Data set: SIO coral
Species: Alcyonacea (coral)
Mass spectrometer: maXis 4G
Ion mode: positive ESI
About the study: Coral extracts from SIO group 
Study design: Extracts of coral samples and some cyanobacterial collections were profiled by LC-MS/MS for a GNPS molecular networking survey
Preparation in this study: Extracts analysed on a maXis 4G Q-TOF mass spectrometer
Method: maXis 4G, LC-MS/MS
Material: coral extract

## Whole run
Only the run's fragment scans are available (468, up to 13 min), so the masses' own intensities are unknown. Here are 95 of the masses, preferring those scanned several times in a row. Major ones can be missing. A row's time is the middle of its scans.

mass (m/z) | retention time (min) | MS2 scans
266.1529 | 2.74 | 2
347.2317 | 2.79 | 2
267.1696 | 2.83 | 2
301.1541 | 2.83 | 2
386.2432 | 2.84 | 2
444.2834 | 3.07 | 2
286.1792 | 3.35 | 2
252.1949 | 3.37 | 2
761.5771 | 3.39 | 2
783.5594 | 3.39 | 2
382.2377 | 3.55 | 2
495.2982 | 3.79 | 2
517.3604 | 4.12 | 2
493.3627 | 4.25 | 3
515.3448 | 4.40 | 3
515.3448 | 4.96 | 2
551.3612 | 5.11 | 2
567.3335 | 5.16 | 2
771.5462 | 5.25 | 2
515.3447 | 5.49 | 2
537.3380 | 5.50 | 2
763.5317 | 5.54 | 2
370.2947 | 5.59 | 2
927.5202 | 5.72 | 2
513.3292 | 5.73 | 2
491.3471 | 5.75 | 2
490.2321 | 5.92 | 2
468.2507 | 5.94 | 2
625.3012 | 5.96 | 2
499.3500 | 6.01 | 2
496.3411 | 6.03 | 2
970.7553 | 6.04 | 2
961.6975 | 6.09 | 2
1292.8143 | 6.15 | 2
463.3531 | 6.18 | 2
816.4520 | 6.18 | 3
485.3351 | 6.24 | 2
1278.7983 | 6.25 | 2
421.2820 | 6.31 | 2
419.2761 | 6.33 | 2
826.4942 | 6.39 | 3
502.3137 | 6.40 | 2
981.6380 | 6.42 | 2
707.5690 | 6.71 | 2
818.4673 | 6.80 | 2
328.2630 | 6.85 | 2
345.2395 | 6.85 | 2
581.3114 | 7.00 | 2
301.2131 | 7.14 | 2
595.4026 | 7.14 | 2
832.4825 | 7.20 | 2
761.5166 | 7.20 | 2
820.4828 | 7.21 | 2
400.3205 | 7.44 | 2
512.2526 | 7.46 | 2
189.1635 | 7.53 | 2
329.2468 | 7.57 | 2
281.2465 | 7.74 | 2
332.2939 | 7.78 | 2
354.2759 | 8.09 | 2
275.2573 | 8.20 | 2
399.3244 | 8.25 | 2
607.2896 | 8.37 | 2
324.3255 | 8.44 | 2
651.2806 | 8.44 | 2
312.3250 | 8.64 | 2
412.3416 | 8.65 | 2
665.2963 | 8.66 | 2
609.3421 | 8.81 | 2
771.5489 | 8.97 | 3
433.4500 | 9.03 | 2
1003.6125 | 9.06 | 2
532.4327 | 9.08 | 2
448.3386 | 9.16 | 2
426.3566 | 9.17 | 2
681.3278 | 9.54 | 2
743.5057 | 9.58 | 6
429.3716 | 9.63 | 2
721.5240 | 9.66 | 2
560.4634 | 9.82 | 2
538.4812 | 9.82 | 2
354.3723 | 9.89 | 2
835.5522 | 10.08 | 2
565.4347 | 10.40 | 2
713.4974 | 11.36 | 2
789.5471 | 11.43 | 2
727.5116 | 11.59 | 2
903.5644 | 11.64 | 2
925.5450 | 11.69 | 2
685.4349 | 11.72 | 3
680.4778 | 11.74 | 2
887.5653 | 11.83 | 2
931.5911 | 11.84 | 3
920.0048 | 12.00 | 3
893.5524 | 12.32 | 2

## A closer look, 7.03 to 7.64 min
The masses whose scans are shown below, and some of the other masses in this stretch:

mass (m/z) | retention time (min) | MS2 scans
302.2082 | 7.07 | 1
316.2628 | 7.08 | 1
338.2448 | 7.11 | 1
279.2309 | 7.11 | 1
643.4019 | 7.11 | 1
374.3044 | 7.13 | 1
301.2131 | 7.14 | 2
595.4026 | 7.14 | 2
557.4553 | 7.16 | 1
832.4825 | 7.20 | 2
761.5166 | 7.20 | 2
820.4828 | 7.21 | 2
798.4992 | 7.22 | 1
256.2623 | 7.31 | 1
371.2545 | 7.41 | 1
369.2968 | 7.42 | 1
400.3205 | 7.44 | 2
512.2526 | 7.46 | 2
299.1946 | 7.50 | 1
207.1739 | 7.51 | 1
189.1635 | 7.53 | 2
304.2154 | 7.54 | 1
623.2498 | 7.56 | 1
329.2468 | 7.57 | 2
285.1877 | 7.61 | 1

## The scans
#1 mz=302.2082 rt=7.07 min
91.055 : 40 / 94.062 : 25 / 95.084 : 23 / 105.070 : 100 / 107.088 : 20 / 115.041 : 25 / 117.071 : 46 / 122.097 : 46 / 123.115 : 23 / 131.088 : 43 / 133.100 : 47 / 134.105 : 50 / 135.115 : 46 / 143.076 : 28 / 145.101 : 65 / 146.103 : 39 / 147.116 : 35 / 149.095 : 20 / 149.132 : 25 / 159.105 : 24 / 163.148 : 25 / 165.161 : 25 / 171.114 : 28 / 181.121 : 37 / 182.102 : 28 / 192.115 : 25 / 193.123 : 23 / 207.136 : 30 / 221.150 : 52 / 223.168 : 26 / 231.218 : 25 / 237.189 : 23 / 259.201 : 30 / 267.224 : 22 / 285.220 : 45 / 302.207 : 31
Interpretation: Losses from the precursor: HNCO to 259.201. By mass alone: 163.148 C12H19+, 149.132 C11H17+, 147.116 C11H15+, 133.100 C10H13+, 122.097 C8H12N+, 105.070 C8H9+, 95.084 C7H11+, 91.055 C7H7+. Commonly read as 91.055 (benzyl or tropylium), though other structures fit.

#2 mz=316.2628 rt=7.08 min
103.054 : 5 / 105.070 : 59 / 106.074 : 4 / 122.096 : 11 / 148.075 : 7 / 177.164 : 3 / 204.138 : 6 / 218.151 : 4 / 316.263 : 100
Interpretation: The ion is C21H34NO+. Class: Fatty Acyls.
Fragment ions: 103.054 C8H7+; 105.070 C8H9+; 122.096 C8H12N+; 148.075 C9H10NO+; 177.164 C13H21+; 204.138 C13H18NO+; 316.263 precursor

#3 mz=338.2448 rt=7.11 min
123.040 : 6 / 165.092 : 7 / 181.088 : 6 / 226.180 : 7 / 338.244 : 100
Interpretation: The ion is C21H33NNaO+. Another ion of the same compound would help confirm this.

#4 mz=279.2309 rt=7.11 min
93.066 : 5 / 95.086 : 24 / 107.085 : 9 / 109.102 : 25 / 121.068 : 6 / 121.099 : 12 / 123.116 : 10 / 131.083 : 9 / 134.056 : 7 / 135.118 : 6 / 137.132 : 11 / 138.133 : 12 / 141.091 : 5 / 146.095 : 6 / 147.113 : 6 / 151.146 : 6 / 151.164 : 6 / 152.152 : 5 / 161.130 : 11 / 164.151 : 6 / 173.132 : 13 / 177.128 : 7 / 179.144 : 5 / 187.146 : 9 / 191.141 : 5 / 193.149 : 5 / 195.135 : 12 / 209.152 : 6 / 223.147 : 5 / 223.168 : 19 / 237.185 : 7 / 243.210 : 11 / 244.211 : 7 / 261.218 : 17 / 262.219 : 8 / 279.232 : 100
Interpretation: The ion is C18H31O2+. A better scan would help confirm this.

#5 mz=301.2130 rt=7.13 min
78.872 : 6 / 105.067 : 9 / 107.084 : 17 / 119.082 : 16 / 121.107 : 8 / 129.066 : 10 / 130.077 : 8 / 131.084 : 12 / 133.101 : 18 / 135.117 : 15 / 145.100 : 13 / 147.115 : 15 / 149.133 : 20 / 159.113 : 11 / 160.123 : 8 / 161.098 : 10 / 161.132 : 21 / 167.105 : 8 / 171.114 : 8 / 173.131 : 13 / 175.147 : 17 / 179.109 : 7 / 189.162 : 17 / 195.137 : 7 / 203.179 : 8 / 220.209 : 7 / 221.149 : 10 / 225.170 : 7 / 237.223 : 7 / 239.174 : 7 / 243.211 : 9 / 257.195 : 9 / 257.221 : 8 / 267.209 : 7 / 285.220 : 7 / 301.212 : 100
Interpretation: Best ion formula, uncertain: C18H30NaO2+.
Fragment ions: 130.077 C10H10+•; 133.101 C10H13+; 135.117 C10H15+; 145.100 C11H13+; 161.132 C12H17+; 167.105 C8H16NaO2+; 173.131 C13H17+; 175.147 C13H19+; 189.162 C14H21+; 195.137 C12H19O2+; 203.179 C15H23+ (loss of C3H7NaO2); 243.211 C18H27+; 301.212 precursor

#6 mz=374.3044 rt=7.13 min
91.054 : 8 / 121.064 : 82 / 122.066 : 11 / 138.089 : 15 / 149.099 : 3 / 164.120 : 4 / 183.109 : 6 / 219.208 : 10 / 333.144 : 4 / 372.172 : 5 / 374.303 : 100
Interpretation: Candidate ion formulas, none certain: C24H40NO2+, score 0.67. If C24H40NO2+: assigned product ions: 121.064 C8H9O+, 91.054 C7H7+.

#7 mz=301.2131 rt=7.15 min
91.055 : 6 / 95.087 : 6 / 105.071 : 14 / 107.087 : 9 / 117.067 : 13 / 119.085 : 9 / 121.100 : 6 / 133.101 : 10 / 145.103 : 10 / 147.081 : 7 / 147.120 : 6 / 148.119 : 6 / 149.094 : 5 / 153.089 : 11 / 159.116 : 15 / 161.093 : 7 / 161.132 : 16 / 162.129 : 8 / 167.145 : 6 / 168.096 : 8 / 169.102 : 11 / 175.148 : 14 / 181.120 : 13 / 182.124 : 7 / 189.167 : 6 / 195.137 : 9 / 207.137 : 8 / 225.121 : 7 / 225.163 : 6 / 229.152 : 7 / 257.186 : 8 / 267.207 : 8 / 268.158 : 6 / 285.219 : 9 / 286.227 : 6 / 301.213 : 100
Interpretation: Best ion formula, uncertain: C18H30NaO2+.

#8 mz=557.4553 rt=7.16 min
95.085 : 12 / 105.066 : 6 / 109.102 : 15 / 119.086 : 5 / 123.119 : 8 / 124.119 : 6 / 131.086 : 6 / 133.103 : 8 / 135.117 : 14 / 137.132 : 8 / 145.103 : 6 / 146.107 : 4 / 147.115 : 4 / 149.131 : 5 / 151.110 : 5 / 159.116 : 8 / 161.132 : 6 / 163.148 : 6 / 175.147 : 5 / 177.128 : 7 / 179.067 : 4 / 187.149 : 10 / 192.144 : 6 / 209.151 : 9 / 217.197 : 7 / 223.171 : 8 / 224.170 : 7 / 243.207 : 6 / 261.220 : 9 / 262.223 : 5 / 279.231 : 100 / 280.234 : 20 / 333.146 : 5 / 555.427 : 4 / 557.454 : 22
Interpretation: A weak lead: FA 18:3, C18H30O2, [2M+H]+. Another ion of the same compound would help confirm this.
Fragment ions: 95.085 C7H11+; 135.117 C10H15+; 137.132 C10H17+; 147.115 C11H15+; 151.110 C10H15O+; 159.116 C12H15+; 161.132 C12H17+; 163.148 C12H19+; 175.147 C13H19+; 261.220 C18H29O+; 279.231 C18H31O2+; 557.454 precursor

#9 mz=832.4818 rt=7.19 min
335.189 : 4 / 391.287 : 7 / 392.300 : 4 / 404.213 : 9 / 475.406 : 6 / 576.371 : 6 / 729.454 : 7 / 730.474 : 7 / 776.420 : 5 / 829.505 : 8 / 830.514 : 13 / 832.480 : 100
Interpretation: Likely formula C44H67N5O9 ([M+Na]+, ion C44H67N5NaO9+). A better scan would help confirm this.
Candidates for C44H67N5O9 [M+Na]+, with the chance of each: Viequeamide C, C=CCCCC1OC(=O)C(C(C)C)NC(=O)C(C)N(C)C(=O)C2CCCN2C(=O)C(Cc2ccccc2)OC(=O)C(C(C)C)N(C)C(=O)C(C(C)C)NC(=O)C1(C)C (10%); none of these (90%)
Fragment ions: 335.189 C11H28N4NaO6+; 391.287 C27H37NO+•; 776.420 C40H59N5NaO9+ (loss of C4H8); 832.480 precursor

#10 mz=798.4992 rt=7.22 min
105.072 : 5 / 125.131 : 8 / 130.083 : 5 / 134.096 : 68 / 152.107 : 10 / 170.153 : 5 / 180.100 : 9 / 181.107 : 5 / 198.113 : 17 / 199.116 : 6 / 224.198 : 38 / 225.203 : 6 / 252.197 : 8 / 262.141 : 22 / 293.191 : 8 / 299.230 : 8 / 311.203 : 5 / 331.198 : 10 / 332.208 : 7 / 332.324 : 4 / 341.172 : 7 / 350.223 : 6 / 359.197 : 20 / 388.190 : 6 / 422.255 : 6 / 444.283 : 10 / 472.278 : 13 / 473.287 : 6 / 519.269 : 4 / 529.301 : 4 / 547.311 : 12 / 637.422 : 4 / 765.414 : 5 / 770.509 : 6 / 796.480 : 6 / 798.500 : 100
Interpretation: By mass alone: 152.107 C9H14NO+, 134.096 C9H12N+.

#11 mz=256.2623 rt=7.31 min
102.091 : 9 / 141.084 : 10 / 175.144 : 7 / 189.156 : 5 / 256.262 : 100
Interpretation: Best ion formula, uncertain: C16H34NO+.

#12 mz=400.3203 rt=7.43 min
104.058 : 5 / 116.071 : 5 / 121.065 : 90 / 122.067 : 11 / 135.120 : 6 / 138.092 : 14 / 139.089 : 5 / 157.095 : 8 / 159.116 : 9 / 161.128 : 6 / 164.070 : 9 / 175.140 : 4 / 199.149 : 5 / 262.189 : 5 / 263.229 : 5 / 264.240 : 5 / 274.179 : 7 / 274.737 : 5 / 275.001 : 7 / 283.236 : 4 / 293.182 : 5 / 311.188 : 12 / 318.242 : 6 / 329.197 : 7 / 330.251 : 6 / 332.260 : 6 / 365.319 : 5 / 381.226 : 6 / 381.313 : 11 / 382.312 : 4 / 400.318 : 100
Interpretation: Likely formula C26H41NO2 ([M+H]+, ion C26H42NO2+).
Fragment ions: 121.065 C8H9O+; 138.092 C8H12NO+; 159.116 C12H15+; 164.070 C9H10NO2+; 274.179 C17H24NO2+; 318.242 C20H32NO2+ (loss of C6H10); 400.318 precursor

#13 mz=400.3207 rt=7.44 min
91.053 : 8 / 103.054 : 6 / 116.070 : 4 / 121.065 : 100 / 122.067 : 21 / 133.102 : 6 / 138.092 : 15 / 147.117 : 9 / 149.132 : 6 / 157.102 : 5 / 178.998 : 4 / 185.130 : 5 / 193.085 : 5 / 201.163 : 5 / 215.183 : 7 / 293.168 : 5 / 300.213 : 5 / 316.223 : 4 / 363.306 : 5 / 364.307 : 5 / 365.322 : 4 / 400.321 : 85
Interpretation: Likely formula C26H41NO2 ([M+H]+, ion C26H42NO2+).
Fragment ions: 91.053 C7H7+; 103.054 C8H7+; 116.070 C5H10NO2+; 121.065 C8H9O+; 138.092 C8H12NO+; 147.117 C11H15+; 149.132 C11H17+; 201.163 C15H21+; 400.321 precursor

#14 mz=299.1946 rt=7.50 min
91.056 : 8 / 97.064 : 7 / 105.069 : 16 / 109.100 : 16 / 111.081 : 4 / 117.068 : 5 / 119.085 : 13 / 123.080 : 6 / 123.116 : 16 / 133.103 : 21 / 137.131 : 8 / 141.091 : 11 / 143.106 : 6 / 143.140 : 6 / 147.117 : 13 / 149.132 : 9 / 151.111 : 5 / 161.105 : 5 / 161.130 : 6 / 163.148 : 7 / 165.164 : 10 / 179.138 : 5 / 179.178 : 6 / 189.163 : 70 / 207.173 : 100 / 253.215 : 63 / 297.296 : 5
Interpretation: By mass alone: 163.148 C12H19+, 149.132 C11H17+, 147.117 C11H15+, 141.091 C8H13O2+, 123.116 C9H15+, 123.080 C8H11O+, 119.085 C9H11+, 109.100 C8H13+, 105.069 C8H9+.

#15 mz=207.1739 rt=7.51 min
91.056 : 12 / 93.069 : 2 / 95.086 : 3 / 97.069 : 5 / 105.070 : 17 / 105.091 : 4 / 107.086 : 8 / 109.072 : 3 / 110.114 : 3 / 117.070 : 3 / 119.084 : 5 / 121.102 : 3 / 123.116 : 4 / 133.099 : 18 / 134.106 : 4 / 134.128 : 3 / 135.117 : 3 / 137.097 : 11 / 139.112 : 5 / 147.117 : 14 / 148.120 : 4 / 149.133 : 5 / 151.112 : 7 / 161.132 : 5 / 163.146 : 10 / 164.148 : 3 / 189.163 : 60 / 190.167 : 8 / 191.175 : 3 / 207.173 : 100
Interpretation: The ion is C14H23O+. Another ion of the same compound would help confirm this.
Fragment ions: 93.069 C7H9+; 105.070 C8H9+; 107.086 C8H11+; 123.116 C9H15+ (loss of C5H8O); 135.117 C10H15+ (loss of C4H8O); 139.112 C9H15O+ (loss of C5H8); 147.117 C11H15+ (loss of C3H8O); 151.112 C10H15O+ (loss of C4H8); 161.132 C12H17+ (loss of C2H6O); 189.163 C14H21+ (loss of H2O); 207.173 precursor

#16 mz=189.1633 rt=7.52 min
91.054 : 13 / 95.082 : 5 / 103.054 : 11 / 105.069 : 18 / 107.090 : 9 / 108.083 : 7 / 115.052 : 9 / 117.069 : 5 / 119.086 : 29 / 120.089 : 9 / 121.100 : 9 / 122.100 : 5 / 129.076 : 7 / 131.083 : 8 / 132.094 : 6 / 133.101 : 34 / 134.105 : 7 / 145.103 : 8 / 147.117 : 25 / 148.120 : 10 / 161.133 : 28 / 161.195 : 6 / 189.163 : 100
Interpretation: The ion is C14H21+. May be an in-source fragment.
Fragment ions: 91.054 C7H7+ (loss of C7H14); 103.054 C8H7+ (loss of C6H14); 105.069 C8H9+ (loss of C6H12); 117.069 C9H9+ (loss of C5H12); 119.086 C9H11+ (loss of C5H10); 121.100 C9H13+ (loss of C5H8); 133.101 C10H13+ (loss of C4H8); 147.117 C11H15+ (loss of C3H6); 161.133 C12H17+ (loss of C2H4); 189.163 precursor

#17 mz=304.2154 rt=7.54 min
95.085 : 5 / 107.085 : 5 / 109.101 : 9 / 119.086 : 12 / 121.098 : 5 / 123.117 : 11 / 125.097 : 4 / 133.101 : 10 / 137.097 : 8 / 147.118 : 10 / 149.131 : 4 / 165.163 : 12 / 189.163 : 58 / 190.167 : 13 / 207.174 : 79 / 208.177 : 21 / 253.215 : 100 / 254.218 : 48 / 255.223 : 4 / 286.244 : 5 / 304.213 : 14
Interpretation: By mass alone: 165.163 C12H21+, 123.117 C9H15+, 109.101 C8H13+.

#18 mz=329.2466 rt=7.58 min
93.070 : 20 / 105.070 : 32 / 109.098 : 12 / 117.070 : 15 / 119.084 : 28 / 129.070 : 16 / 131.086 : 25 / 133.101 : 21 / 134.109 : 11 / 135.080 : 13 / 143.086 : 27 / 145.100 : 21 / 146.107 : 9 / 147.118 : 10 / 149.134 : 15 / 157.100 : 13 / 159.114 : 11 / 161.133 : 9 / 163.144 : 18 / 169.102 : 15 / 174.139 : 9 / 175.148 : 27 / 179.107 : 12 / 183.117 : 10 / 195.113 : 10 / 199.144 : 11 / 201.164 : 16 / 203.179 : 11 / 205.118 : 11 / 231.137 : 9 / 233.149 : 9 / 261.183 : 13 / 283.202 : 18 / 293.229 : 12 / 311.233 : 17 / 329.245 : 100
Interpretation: The ion is C22H33O2+.
Fragment ions: 93.070 C7H9+; 105.070 C8H9+; 117.070 C9H9+; 129.070 C10H9+; 131.086 C10H11+; 133.101 C10H13+; 134.109 C10H14+•; 135.080 C9H11O+; 145.100 C11H13+; 169.102 C13H13+; 174.139 C13H18+•; 175.148 C13H19+; 183.117 C14H15+; 201.164 C15H21+; 203.179 C15H23+; 231.137 C15H19O2+ (loss of C7H14); 261.183 C17H25O2+ (loss of C5H8); 329.245 precursor

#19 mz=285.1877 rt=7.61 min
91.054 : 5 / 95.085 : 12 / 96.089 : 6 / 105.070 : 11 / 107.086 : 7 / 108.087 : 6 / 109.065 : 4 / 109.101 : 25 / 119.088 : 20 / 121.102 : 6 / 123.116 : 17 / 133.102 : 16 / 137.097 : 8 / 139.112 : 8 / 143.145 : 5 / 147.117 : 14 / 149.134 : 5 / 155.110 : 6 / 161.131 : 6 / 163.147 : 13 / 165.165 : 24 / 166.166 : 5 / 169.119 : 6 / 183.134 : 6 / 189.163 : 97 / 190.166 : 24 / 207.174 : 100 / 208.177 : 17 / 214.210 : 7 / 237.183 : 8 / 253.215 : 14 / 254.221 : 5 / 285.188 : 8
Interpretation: Best ion formula, uncertain: C16H29O2S+.
Fragment ions: 91.054 C7H7+; 95.085 C7H11+; 105.070 C8H9+; 109.065 C7H9O+; 109.101 C8H13+; 119.088 C6H15S+; 123.116 C9H15+; 147.117 C11H15+; 161.131 C12H17+; 163.147 C12H19+; 189.163 C14H21+; 207.174 C14H23O+ (loss of C2H6OS); 237.183 C15H25O2+ (loss of CH4S); 253.215 C16H29O2+ (loss of S); 285.188 precursor

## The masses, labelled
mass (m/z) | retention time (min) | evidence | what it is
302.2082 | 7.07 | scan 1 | no label
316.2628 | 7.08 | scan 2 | C21H34NO+
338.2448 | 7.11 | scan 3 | probably C21H33NNaO+
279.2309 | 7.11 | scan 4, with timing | probably [M+H]+ of the molecule that gives 557.4553 (tentatively FA 18:3)
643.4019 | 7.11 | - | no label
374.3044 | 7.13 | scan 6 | no label
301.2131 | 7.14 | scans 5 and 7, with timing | probably [M+Na]+ of the molecule that gives 557.4553 (tentatively FA 18:3)
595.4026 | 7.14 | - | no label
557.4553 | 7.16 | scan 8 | tentatively FA 18:3, C18H30O2 [2M+H]+
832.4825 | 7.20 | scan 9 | probably C44H67N5O9 [M+Na]+
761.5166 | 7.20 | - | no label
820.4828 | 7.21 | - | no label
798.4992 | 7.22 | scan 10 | no label
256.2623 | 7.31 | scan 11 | tentatively C16H34NO+
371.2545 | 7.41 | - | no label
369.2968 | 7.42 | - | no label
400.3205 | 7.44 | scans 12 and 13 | probably C26H41NO2 [M+H]+
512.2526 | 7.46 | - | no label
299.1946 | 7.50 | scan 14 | no label
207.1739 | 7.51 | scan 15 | probably C14H23O+
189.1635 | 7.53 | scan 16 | probably C14H21+
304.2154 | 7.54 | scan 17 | no label
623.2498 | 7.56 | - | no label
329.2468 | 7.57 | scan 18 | C22H33O2+
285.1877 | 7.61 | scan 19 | tentatively C16H29O2S+

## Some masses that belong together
- At 7.16 min, 3 masses probably come from one molecule, tentatively FA 18:3 (C18H30O2): 557.4553 [2M+H]+, 279.2309 [M+H]+ and 301.2131 [M+Na]+.